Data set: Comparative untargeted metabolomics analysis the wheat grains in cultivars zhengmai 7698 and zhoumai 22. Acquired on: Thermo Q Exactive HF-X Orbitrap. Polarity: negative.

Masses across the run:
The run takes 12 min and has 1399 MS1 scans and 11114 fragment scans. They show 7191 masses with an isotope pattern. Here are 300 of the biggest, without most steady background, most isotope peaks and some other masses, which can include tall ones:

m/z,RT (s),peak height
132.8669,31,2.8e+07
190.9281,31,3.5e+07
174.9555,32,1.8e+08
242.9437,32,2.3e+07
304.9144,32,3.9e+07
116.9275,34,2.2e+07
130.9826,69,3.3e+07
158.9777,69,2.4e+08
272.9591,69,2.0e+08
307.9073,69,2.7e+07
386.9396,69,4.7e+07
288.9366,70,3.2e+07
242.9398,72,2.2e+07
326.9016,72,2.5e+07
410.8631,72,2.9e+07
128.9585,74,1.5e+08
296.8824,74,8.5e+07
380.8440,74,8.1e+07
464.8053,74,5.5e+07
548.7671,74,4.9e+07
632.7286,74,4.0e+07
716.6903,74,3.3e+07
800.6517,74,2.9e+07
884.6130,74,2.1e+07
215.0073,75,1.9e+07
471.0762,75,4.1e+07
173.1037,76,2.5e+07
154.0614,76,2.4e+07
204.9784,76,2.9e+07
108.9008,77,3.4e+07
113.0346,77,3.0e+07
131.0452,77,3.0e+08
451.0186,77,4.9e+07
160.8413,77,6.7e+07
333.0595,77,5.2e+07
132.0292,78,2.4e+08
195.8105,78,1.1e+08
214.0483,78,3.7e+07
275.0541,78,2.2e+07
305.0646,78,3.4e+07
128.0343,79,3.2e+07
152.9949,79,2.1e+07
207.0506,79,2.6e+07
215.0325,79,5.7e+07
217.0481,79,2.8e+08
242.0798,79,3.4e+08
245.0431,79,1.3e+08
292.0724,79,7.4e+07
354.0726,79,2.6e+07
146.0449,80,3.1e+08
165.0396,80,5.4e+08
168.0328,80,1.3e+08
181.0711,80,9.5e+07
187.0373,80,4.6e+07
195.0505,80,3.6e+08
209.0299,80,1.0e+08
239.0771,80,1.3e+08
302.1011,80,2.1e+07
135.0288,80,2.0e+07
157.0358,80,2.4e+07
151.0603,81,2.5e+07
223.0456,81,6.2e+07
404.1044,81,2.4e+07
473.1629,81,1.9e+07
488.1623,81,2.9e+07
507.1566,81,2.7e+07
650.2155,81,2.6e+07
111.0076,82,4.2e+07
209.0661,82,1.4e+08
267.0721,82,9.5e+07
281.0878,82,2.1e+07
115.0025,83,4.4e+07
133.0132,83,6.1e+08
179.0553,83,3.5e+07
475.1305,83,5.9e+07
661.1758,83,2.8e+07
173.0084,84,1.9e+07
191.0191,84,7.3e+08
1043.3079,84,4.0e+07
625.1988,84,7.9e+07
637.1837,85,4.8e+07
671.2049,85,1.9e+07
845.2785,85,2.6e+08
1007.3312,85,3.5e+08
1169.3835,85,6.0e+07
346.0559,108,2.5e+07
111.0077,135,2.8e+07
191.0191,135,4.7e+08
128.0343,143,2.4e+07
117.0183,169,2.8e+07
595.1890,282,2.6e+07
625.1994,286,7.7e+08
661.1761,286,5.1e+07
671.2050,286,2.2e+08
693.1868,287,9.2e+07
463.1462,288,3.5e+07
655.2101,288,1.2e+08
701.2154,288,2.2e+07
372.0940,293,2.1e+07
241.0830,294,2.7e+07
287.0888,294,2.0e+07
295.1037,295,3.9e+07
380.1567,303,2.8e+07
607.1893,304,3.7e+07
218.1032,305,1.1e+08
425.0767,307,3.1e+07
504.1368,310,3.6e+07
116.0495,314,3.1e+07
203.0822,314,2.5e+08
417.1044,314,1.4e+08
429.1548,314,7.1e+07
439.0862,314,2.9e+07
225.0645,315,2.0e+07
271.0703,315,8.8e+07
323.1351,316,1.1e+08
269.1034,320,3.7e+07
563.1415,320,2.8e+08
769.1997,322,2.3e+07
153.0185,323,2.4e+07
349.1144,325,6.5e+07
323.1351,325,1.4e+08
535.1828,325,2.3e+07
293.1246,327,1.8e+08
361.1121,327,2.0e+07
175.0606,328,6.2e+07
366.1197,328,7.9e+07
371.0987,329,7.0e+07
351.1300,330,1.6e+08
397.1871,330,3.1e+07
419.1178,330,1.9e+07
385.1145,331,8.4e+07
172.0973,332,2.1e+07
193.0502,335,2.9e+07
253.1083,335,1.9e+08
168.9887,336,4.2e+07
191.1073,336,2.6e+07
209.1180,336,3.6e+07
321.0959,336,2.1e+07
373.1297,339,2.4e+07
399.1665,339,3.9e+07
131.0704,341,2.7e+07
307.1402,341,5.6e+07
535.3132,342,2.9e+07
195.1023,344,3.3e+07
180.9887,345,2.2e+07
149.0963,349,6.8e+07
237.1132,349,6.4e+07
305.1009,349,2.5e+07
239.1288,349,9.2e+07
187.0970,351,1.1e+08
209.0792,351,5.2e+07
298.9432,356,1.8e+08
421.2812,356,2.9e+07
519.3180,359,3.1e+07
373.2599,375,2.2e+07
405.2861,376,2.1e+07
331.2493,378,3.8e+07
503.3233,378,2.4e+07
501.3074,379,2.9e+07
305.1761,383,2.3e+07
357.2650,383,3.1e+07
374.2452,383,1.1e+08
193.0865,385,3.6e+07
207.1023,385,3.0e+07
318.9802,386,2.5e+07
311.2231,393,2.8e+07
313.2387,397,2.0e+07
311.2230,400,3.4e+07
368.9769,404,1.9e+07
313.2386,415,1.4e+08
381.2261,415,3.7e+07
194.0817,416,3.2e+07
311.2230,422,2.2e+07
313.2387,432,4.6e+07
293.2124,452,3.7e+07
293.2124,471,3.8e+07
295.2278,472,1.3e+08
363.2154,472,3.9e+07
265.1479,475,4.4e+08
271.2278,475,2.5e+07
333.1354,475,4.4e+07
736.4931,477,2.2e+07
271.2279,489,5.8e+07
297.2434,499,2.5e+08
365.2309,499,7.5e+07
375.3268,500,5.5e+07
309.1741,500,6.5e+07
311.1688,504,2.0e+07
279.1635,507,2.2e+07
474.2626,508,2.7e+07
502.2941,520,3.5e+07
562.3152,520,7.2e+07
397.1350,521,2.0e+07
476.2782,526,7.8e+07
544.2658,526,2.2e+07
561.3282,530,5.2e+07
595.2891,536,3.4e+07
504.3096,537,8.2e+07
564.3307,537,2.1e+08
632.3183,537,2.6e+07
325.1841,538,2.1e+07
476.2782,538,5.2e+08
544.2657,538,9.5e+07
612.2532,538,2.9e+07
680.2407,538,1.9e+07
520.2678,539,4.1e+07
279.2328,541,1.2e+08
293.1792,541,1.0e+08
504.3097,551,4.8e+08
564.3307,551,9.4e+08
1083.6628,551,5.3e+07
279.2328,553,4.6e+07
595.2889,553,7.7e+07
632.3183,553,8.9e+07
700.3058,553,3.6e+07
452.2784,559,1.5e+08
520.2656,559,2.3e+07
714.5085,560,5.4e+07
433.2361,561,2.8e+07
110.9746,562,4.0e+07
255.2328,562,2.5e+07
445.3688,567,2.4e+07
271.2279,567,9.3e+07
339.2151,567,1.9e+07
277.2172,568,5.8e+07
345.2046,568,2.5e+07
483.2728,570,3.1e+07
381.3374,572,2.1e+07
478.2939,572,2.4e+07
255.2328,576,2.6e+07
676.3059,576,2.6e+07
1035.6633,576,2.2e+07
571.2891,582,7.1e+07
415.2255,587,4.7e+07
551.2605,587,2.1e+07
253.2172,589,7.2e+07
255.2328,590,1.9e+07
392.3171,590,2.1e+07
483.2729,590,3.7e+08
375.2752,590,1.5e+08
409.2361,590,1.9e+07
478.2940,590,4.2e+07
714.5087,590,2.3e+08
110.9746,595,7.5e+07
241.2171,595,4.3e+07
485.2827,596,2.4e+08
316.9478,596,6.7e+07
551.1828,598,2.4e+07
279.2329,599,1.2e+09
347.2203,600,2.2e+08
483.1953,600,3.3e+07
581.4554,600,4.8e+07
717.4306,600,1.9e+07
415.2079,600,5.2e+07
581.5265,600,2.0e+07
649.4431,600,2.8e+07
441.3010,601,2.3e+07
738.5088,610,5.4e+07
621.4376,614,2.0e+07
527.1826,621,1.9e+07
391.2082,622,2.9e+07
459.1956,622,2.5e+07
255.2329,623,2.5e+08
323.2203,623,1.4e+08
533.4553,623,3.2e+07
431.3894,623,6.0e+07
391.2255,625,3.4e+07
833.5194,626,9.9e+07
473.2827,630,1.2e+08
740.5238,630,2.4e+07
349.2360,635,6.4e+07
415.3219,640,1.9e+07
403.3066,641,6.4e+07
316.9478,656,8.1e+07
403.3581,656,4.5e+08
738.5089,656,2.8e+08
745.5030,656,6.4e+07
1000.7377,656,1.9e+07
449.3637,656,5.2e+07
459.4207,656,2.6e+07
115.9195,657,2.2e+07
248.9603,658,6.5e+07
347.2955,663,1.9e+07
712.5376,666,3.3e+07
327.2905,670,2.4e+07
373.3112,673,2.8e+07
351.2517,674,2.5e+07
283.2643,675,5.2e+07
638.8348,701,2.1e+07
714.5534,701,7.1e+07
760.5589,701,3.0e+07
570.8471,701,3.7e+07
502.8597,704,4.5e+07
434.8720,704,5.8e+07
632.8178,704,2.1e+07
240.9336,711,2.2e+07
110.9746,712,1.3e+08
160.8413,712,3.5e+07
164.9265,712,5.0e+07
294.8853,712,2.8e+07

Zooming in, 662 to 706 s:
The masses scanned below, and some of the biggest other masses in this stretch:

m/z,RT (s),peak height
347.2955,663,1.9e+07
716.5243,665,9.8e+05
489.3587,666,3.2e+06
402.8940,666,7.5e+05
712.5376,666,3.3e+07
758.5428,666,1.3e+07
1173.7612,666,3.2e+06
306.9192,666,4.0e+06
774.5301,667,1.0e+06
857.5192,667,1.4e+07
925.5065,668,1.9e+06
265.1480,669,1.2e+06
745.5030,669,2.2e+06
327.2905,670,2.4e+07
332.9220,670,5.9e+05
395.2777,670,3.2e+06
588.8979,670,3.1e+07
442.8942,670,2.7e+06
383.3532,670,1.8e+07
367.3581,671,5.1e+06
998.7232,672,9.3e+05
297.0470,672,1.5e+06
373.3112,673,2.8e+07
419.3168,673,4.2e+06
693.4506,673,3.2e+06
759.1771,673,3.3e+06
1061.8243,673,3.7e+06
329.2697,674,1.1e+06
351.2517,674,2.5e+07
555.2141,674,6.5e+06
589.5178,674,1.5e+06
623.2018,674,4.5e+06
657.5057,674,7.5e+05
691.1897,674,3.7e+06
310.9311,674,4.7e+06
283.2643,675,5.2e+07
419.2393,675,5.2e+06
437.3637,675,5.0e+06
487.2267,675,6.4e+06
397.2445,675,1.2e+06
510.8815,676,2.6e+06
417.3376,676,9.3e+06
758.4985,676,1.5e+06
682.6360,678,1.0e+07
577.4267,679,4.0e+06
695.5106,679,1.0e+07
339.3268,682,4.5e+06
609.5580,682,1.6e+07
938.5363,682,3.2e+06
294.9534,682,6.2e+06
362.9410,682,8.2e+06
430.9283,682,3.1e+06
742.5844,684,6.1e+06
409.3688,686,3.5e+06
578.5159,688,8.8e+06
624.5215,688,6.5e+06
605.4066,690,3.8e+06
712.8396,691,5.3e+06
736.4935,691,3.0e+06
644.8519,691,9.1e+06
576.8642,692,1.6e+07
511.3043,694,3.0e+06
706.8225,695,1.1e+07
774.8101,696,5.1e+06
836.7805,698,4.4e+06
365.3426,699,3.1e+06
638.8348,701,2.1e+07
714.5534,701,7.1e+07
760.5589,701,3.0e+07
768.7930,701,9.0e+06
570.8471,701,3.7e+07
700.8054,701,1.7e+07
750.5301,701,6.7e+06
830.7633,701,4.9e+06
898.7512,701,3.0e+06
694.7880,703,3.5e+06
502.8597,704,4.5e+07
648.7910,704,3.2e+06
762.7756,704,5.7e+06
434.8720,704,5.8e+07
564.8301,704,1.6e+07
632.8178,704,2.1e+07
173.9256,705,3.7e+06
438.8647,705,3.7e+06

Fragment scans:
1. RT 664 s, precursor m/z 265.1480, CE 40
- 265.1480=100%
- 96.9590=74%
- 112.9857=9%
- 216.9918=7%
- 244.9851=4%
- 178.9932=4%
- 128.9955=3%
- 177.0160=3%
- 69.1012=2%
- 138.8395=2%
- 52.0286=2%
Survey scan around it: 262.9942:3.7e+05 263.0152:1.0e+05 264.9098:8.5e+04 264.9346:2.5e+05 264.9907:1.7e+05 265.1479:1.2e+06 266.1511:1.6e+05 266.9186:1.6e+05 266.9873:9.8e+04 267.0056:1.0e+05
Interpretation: Formula candidates: C12H25O4S- 0.21.

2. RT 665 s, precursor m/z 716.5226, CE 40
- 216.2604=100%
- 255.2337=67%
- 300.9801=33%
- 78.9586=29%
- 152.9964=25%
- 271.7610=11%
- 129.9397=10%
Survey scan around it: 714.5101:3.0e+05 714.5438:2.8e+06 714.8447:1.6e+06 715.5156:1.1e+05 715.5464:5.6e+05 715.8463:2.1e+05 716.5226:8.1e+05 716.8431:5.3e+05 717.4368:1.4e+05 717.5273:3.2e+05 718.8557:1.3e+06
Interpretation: Tentative composition C39H75NO8P-.

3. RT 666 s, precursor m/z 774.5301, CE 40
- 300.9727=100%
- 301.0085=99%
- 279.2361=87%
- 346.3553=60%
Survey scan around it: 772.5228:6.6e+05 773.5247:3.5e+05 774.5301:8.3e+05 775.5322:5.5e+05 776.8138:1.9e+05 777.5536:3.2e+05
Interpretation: Tentative composition C41H77NO10P-.

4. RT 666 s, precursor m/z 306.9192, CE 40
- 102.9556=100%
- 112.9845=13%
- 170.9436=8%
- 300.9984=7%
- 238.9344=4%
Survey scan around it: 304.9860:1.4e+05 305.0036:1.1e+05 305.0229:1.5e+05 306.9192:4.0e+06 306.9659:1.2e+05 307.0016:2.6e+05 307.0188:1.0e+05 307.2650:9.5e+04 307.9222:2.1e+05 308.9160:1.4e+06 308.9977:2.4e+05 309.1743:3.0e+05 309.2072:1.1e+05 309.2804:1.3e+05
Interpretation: Likely inorganic or metal-containing ion. Confidence 0.80.

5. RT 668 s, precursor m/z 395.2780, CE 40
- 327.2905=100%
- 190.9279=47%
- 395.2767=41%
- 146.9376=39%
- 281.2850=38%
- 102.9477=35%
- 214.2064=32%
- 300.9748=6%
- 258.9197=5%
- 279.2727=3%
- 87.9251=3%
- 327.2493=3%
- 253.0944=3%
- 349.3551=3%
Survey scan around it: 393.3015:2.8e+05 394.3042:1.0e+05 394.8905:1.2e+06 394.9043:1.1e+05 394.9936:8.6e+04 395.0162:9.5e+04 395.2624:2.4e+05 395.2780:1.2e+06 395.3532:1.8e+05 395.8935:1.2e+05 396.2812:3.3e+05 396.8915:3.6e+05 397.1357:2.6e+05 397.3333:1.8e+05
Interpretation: Ion formula C21H40NaO5-; adduct and structure open. Another ion of the same compound would help confirm this. The spectrum may be mixed.

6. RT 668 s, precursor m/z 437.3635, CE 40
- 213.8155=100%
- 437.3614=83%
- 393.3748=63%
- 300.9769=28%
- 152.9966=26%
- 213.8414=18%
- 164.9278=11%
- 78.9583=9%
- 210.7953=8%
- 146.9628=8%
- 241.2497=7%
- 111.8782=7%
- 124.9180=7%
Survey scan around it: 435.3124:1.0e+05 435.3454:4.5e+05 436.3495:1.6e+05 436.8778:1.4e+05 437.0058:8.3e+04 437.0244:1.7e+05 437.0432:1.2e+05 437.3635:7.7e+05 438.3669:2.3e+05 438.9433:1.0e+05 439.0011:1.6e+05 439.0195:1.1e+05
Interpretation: Tentative composition C27H49O4-. A better scan would help confirm this. Some main peaks are unassigned, so the spectrum may be mixed.

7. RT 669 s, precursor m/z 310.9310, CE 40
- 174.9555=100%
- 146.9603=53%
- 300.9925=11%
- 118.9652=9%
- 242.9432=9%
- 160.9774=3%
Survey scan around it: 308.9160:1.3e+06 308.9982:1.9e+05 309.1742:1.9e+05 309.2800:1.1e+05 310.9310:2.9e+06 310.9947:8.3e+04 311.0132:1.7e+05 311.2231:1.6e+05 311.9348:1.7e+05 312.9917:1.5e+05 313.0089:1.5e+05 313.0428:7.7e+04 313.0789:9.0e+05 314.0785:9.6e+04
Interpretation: Likely inorganic or metal-containing ion. Confidence 0.80.

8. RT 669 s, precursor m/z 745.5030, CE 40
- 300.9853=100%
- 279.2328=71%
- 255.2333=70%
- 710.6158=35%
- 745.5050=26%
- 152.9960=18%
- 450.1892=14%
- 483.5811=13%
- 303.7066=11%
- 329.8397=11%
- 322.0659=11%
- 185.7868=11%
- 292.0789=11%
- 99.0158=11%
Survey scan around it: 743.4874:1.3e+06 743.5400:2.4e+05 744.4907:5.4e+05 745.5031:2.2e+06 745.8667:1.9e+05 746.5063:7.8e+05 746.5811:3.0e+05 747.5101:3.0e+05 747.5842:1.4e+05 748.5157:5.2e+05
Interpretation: Ion formula C40H74O10P-; adduct and structure open.

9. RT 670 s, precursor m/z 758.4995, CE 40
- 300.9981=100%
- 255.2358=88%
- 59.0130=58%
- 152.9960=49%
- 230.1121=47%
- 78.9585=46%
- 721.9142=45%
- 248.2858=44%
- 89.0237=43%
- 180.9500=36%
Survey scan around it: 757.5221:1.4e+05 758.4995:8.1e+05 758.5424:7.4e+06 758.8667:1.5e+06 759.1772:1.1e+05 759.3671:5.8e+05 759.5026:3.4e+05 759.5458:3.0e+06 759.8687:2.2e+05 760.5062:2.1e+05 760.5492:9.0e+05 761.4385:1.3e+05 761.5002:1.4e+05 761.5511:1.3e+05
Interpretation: Tentative composition C40H73NO10P-. The spectrum may be mixed.

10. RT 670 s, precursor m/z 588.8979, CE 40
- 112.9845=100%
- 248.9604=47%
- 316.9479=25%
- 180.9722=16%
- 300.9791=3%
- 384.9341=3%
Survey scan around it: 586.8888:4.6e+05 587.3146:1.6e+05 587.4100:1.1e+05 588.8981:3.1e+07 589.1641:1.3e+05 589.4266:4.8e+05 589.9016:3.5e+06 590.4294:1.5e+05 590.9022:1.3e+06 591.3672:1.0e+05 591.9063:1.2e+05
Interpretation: Likely inorganic or metal-containing ion. Confidence 0.80.

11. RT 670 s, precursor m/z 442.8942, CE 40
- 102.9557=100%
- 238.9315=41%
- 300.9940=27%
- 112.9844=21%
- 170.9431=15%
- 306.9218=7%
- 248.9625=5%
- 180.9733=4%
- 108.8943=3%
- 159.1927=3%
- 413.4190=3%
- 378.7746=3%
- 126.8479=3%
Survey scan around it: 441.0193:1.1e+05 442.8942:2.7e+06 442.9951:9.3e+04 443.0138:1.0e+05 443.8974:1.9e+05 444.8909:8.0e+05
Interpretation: Likely inorganic or metal-containing ion. Confidence 0.80.

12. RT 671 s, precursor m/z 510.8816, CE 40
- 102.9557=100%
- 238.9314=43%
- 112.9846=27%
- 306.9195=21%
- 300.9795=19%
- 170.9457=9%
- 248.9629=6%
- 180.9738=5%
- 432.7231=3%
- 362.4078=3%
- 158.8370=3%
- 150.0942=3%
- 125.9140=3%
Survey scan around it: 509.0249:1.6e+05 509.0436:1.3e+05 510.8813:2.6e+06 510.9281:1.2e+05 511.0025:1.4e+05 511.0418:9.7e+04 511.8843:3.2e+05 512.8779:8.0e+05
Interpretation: Likely inorganic or metal-containing ion. Confidence 0.80.

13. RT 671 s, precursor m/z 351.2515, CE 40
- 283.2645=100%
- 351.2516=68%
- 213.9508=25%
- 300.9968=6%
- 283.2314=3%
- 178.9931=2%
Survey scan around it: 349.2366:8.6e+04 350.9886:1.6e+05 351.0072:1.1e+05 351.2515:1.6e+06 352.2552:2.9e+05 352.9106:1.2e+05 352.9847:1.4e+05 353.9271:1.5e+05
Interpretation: Tentative composition C21H35O4-.

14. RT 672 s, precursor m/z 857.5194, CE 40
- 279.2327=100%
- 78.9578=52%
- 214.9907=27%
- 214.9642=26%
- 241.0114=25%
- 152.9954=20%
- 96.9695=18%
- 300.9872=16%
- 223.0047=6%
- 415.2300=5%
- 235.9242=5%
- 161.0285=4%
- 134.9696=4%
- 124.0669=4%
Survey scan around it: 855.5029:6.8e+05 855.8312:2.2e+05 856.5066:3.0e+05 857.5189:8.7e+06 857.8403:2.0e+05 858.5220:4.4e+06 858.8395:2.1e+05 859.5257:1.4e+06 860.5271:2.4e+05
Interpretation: PI 18:2_18:2, C45H79O13P, [M-H]-; phosphatidylinositol by its class-specific fragments.
Peak formulas, by exact mass: 78.9578 = O3P- | 96.9695 = H2O4P- | 152.9954 = C3H6O5P- | 415.2300 = C21H35O8-

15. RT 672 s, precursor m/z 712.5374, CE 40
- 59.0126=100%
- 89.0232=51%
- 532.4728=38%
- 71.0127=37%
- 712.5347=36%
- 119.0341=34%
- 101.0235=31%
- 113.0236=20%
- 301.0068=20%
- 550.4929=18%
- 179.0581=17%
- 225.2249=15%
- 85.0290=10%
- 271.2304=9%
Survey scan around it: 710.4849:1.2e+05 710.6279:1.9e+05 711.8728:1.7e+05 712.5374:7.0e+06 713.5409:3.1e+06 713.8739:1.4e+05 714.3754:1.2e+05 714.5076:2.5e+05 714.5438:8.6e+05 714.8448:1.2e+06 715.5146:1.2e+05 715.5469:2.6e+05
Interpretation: Ion C40H74NO9-, likely [M-H]- of C40H75NO9; structure open. Confidence 0.88.
Peak formulas, by exact mass: 59.0126 = C2H3O2- | 71.0127 = C3H3O2- | 85.0290 = C4H5O2- | 89.0232 = C3H5O3- | 101.0235 = C4H5O3- | 113.0236 = C5H5O3- | 119.0341 = C4H7O4- | 179.0581 = C9H9NO3-• | 712.5347 = precursor

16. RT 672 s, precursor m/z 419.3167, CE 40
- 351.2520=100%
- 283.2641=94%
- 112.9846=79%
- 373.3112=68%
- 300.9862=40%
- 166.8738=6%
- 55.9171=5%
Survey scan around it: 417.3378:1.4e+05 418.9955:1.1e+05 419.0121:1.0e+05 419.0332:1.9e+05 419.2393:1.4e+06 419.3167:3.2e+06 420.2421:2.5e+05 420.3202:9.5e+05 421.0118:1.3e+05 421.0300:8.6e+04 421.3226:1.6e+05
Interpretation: Tentative composition C26H43O4-.

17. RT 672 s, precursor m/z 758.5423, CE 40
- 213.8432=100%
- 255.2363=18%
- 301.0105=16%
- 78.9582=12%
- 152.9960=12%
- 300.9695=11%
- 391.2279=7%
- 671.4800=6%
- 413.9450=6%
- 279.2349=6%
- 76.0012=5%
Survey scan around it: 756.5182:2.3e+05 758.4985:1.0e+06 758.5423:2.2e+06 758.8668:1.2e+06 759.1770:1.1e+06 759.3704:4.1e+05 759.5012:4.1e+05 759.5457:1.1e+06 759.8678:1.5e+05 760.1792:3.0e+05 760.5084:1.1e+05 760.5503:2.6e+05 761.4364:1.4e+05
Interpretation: Comes out with scan 15, and together they fit one molecule, C40H75NO9, as [M-H]- there and [M+HCOO]- here. So this ion is probably C41H76NO11-.

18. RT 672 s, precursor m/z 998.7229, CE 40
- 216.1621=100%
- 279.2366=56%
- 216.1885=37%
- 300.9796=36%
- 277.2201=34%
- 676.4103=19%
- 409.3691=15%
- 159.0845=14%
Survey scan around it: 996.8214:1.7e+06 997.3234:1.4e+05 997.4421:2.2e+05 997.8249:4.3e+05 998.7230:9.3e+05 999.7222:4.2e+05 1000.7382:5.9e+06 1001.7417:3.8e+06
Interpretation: Tentative composition C57H102NNaO9P-. Another ion of the same compound would help confirm this.

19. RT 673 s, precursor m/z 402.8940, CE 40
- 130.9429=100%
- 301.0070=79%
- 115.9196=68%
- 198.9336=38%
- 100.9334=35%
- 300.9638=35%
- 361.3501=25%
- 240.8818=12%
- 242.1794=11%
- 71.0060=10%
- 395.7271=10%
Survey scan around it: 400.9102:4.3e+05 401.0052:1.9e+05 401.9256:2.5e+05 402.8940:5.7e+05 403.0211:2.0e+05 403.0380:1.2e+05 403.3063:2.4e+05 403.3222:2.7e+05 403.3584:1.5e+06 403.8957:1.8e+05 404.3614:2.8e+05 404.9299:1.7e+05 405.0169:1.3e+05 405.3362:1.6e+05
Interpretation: Likely inorganic or metal-containing ion. Confidence 0.80. The spectrum may be mixed.

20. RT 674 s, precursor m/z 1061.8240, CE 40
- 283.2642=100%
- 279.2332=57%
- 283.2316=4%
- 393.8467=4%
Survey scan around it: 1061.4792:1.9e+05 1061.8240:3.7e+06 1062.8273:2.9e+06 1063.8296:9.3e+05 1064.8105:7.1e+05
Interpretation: Tentative composition C63H113O12-.

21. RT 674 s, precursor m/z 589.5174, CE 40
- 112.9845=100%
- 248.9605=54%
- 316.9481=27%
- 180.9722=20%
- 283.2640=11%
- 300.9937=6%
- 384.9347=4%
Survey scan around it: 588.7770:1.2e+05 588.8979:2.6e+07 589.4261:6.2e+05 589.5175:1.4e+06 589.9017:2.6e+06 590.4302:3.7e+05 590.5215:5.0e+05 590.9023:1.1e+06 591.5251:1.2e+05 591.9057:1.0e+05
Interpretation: Likely inorganic or metal-containing ion. Confidence 0.80. The spectrum may be mixed.

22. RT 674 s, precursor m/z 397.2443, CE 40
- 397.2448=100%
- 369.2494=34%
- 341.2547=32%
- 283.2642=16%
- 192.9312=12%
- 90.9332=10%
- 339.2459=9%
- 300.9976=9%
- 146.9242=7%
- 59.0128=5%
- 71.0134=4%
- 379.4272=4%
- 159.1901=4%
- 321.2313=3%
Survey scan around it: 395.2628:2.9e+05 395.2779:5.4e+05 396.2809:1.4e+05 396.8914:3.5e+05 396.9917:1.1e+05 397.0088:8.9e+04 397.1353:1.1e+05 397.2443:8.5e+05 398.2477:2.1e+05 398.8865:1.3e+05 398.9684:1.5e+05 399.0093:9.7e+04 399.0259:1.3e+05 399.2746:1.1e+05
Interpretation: No confident match or formula.

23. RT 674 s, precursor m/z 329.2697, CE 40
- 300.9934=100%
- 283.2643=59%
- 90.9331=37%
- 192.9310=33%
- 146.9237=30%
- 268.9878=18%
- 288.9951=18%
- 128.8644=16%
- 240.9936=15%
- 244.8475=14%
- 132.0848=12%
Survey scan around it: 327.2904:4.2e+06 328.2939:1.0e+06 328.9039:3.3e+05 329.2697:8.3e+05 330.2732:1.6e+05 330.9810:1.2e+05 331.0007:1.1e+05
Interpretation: Tentative composition C19H37O4-. Some main peaks are unassigned, so the spectrum may be mixed.

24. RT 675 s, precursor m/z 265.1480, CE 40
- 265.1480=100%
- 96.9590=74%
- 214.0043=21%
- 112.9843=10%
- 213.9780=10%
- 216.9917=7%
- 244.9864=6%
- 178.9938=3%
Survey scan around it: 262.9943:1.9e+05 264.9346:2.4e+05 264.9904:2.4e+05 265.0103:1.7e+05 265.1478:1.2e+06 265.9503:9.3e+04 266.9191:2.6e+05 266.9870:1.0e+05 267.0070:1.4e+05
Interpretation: Formula candidates: C12H25O4S- 0.17.

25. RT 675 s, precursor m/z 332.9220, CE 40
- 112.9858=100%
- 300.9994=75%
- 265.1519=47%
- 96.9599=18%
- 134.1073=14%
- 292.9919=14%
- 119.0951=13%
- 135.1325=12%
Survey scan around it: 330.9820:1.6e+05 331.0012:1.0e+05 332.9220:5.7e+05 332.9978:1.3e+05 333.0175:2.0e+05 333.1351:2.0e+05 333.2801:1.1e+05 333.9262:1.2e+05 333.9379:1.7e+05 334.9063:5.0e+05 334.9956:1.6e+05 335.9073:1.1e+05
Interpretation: Likely inorganic or metal-containing ion. Confidence 0.80. The spectrum may be mixed.

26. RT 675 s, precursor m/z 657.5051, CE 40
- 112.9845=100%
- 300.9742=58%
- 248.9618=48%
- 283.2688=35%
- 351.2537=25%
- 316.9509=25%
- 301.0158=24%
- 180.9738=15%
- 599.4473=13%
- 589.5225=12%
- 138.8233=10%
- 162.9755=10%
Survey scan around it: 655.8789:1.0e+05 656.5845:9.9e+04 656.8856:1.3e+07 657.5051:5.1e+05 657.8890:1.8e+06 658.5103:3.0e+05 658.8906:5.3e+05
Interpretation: Likely inorganic or metal-containing ion. Confidence 0.80. The spectrum may be mixed.

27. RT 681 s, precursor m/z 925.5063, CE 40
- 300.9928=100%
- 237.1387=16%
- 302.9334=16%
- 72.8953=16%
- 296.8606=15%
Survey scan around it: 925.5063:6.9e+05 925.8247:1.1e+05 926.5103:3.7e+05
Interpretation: Elutes with scan 14, and the two masses fit one molecule, C45H79O13P, as [M-H]- there and [M-H+HCOONa]- here. Likely the lipid PI 36:4 (C45H79O13P, [M-H+HCOONa]-). Another ion of the same compound would help confirm this. Confidence 0.81.

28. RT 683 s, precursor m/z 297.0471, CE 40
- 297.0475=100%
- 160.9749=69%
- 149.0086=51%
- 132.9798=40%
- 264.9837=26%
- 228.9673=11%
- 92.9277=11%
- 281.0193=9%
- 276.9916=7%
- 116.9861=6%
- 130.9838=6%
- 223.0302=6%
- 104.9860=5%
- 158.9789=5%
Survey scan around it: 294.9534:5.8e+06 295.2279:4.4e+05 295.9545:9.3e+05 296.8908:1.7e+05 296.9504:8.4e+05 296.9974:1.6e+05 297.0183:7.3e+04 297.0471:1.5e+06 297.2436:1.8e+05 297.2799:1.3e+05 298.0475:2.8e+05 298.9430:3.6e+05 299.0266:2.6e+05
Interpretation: Likely inorganic or metal-containing ion. A better scan would help confirm this. Confidence 0.78. The spectrum may be mixed.

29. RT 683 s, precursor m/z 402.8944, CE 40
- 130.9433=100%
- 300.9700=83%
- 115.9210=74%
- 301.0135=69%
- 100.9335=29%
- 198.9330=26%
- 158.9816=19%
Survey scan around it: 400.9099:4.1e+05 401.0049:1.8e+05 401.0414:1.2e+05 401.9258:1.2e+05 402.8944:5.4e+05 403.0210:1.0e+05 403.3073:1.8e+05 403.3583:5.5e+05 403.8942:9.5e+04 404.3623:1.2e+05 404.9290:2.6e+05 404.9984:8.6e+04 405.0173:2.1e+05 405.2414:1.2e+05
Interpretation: Likely inorganic or metal-containing ion. Confidence 0.80. The spectrum may be mixed.

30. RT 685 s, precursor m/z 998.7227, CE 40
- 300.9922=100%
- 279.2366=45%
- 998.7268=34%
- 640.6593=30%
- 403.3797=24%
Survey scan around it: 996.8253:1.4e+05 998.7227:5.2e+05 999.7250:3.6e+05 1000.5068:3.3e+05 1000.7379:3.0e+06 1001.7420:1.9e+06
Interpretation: Ion C59H101NO9P-, likely [M-H]- of C59H102NO9P; structure open. Confidence 0.71.
Peak formulas, by exact mass: 403.3797 = C27H49NO-• | 640.6593 = C41H86NO3-
Ranked candidates for C59H102NO9P [M-H]-: CCCCCC=CCC=CCC=CCC=CCCCC(=O)NCCOP(=O)(O)OCC(COC(=O)CCCCCCCC=CCC=CCCCCC)OC(=O)CCCCCCCC=CCCCCCC 0.16 | CCCCCC=CCC=CCC=CCC=CCCCC(=O)NCCOP(=O)(O)OCC(COC(=O)CCCCCCCC=CCC=CCCCCC)OC(=O)CCCCC=CCCCCCCCCC 0.07 | CCC=CCC=CCC=CCCCCCCCC(=O)NCCOP(=O)(O)OCC(COC(=O)CCCCCCCC=CC=CCCCCCC)OC(=O)CCCCCCCC=CC=CCCCCCC 0.04 | CCCCCC=CCC=CCC=CCC=CCCCC(=O)NCCOP(=O)(O)OCC(COC(=O)CCCCCCCC=CC=CCCCCCC)OC(=O)CCCCCCCC=CCCCCCC 0.03 | CCCCCC=CCC=CCC=CCCCCC(=O)NCCOP(=O)(O)OCC(COC(=O)CCCCCCCC=CC=CCCCCCC)OC(=O)CCCCCCCC=CC=CCCCCCC 0.03 | something else 0.67

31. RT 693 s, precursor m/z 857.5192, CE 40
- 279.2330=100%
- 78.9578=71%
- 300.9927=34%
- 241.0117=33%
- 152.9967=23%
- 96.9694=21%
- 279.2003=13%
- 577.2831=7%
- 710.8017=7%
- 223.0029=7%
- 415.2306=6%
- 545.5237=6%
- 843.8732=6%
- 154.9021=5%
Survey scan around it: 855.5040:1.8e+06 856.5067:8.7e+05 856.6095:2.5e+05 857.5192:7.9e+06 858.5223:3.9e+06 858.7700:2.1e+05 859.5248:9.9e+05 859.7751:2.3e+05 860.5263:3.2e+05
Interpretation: The fragments point to phosphatidylinositol: PI 18:2_18:2, C45H79O13P, [M-H]-.
Peak formulas, by exact mass: 78.9578 = O3P- | 96.9694 = H2O4P- | 300.9927 = C7H10O11P- | 415.2306 = C21H35O8- | 545.5237 = C37H69O2-

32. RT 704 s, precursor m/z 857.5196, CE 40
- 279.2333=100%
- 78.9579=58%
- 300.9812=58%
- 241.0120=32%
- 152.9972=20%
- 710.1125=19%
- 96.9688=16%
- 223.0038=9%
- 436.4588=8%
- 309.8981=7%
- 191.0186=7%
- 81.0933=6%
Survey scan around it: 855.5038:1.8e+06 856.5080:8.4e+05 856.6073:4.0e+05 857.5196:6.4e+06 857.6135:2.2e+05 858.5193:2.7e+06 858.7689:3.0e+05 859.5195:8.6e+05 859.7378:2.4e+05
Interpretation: Tentative composition C45H78O13P-. A better scan would help confirm this.

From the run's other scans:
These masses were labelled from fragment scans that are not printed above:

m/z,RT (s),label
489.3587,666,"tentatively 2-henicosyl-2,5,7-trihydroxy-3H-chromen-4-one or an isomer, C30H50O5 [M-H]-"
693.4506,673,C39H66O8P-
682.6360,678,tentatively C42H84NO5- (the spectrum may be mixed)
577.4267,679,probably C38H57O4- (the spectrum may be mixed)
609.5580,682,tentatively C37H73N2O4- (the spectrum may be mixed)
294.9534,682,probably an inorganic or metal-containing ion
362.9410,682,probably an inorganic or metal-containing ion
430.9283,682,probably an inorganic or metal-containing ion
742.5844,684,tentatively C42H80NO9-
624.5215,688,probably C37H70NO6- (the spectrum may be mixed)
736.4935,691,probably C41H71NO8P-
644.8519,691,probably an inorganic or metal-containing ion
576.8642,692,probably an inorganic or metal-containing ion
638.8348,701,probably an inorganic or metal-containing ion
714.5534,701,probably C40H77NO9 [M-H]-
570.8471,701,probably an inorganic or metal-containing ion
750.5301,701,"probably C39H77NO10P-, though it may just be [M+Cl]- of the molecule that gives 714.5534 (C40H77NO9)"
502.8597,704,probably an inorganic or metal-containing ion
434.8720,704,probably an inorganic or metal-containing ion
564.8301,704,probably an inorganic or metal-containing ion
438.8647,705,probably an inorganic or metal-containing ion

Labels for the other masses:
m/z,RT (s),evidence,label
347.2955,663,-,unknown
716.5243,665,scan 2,tentatively C39H75NO8P-
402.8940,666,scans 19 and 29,probably an inorganic or metal-containing ion
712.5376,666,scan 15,probably C40H75NO9 [M-H]-
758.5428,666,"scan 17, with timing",probably [M+HCOO]- of the molecule that gives 712.5376 (C40H75NO9)
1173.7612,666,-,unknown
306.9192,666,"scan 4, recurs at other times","probably an inorganic or metal-containing ion (perhaps background, or a peak's tail)"
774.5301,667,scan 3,tentatively C41H77NO10P-
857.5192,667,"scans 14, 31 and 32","PI 18:2_18:2, C45H79O13P [M-H]-"
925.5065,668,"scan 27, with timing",probably [M-H+HCOONa]- of the molecule that gives 857.5192 (PI 18:2_18:2)
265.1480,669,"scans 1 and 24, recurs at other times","unknown (perhaps background, or a peak's tail)"
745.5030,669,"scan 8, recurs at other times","probably C40H74O10P- (perhaps background, or a peak's tail)"
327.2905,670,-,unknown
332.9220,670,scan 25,probably an inorganic or metal-containing ion
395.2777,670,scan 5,probably C21H40NaO5- (the spectrum may be mixed)
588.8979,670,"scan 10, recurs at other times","probably an inorganic or metal-containing ion (perhaps background, or a peak's tail)"
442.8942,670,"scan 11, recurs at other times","probably an inorganic or metal-containing ion (perhaps background, or a peak's tail)"
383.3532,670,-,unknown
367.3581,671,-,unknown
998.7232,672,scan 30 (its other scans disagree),probably C59H102NO9P [M-H]-
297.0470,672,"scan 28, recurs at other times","probably an inorganic or metal-containing ion (perhaps background, or a peak's tail)"
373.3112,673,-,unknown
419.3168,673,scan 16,tentatively C26H43O4-
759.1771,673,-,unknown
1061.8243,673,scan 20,tentatively C63H113O12-
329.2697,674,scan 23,tentatively C19H37O4- (the spectrum may be mixed)
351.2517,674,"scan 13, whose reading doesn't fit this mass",unknown
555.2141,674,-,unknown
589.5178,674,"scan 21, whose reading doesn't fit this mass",unknown
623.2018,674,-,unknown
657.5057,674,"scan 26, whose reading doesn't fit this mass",unknown
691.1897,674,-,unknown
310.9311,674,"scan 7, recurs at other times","probably an inorganic or metal-containing ion (perhaps background, or a peak's tail)"
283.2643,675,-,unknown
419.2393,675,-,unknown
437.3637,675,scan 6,tentatively C27H49O4- (the spectrum may be mixed)
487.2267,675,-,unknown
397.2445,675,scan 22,unknown
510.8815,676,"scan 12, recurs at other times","probably an inorganic or metal-containing ion (perhaps background, or a peak's tail)"
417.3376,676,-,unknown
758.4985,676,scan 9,tentatively C40H73NO10P- (the spectrum may be mixed)
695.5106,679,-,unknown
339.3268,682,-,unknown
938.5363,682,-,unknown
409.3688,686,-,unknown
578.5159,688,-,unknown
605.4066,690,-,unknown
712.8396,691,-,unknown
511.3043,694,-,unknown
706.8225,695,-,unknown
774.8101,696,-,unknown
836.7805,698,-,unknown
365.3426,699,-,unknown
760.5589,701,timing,probably [M+HCOO]- of the molecule that gives 714.5534 (C40H77NO9)
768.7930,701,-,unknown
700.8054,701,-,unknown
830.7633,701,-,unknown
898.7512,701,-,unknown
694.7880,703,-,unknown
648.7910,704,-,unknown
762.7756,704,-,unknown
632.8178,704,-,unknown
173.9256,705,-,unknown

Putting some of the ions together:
- At 666 s, 2 masses probably come from one molecule, C40H75NO9: 712.5376 [M-H]- and 758.5428 [M+HCOO]-.
- At 667 s, 2 masses probably come from one molecule, PI 18:2_18:2 (C45H79O13P): 857.5192 [M-H]- and 925.5065 [M-H+HCOONa]-.
- At 701 s, 2 masses probably come from one molecule, C40H77NO9: 714.5534 [M-H]- and 760.5589 [M+HCOO]-.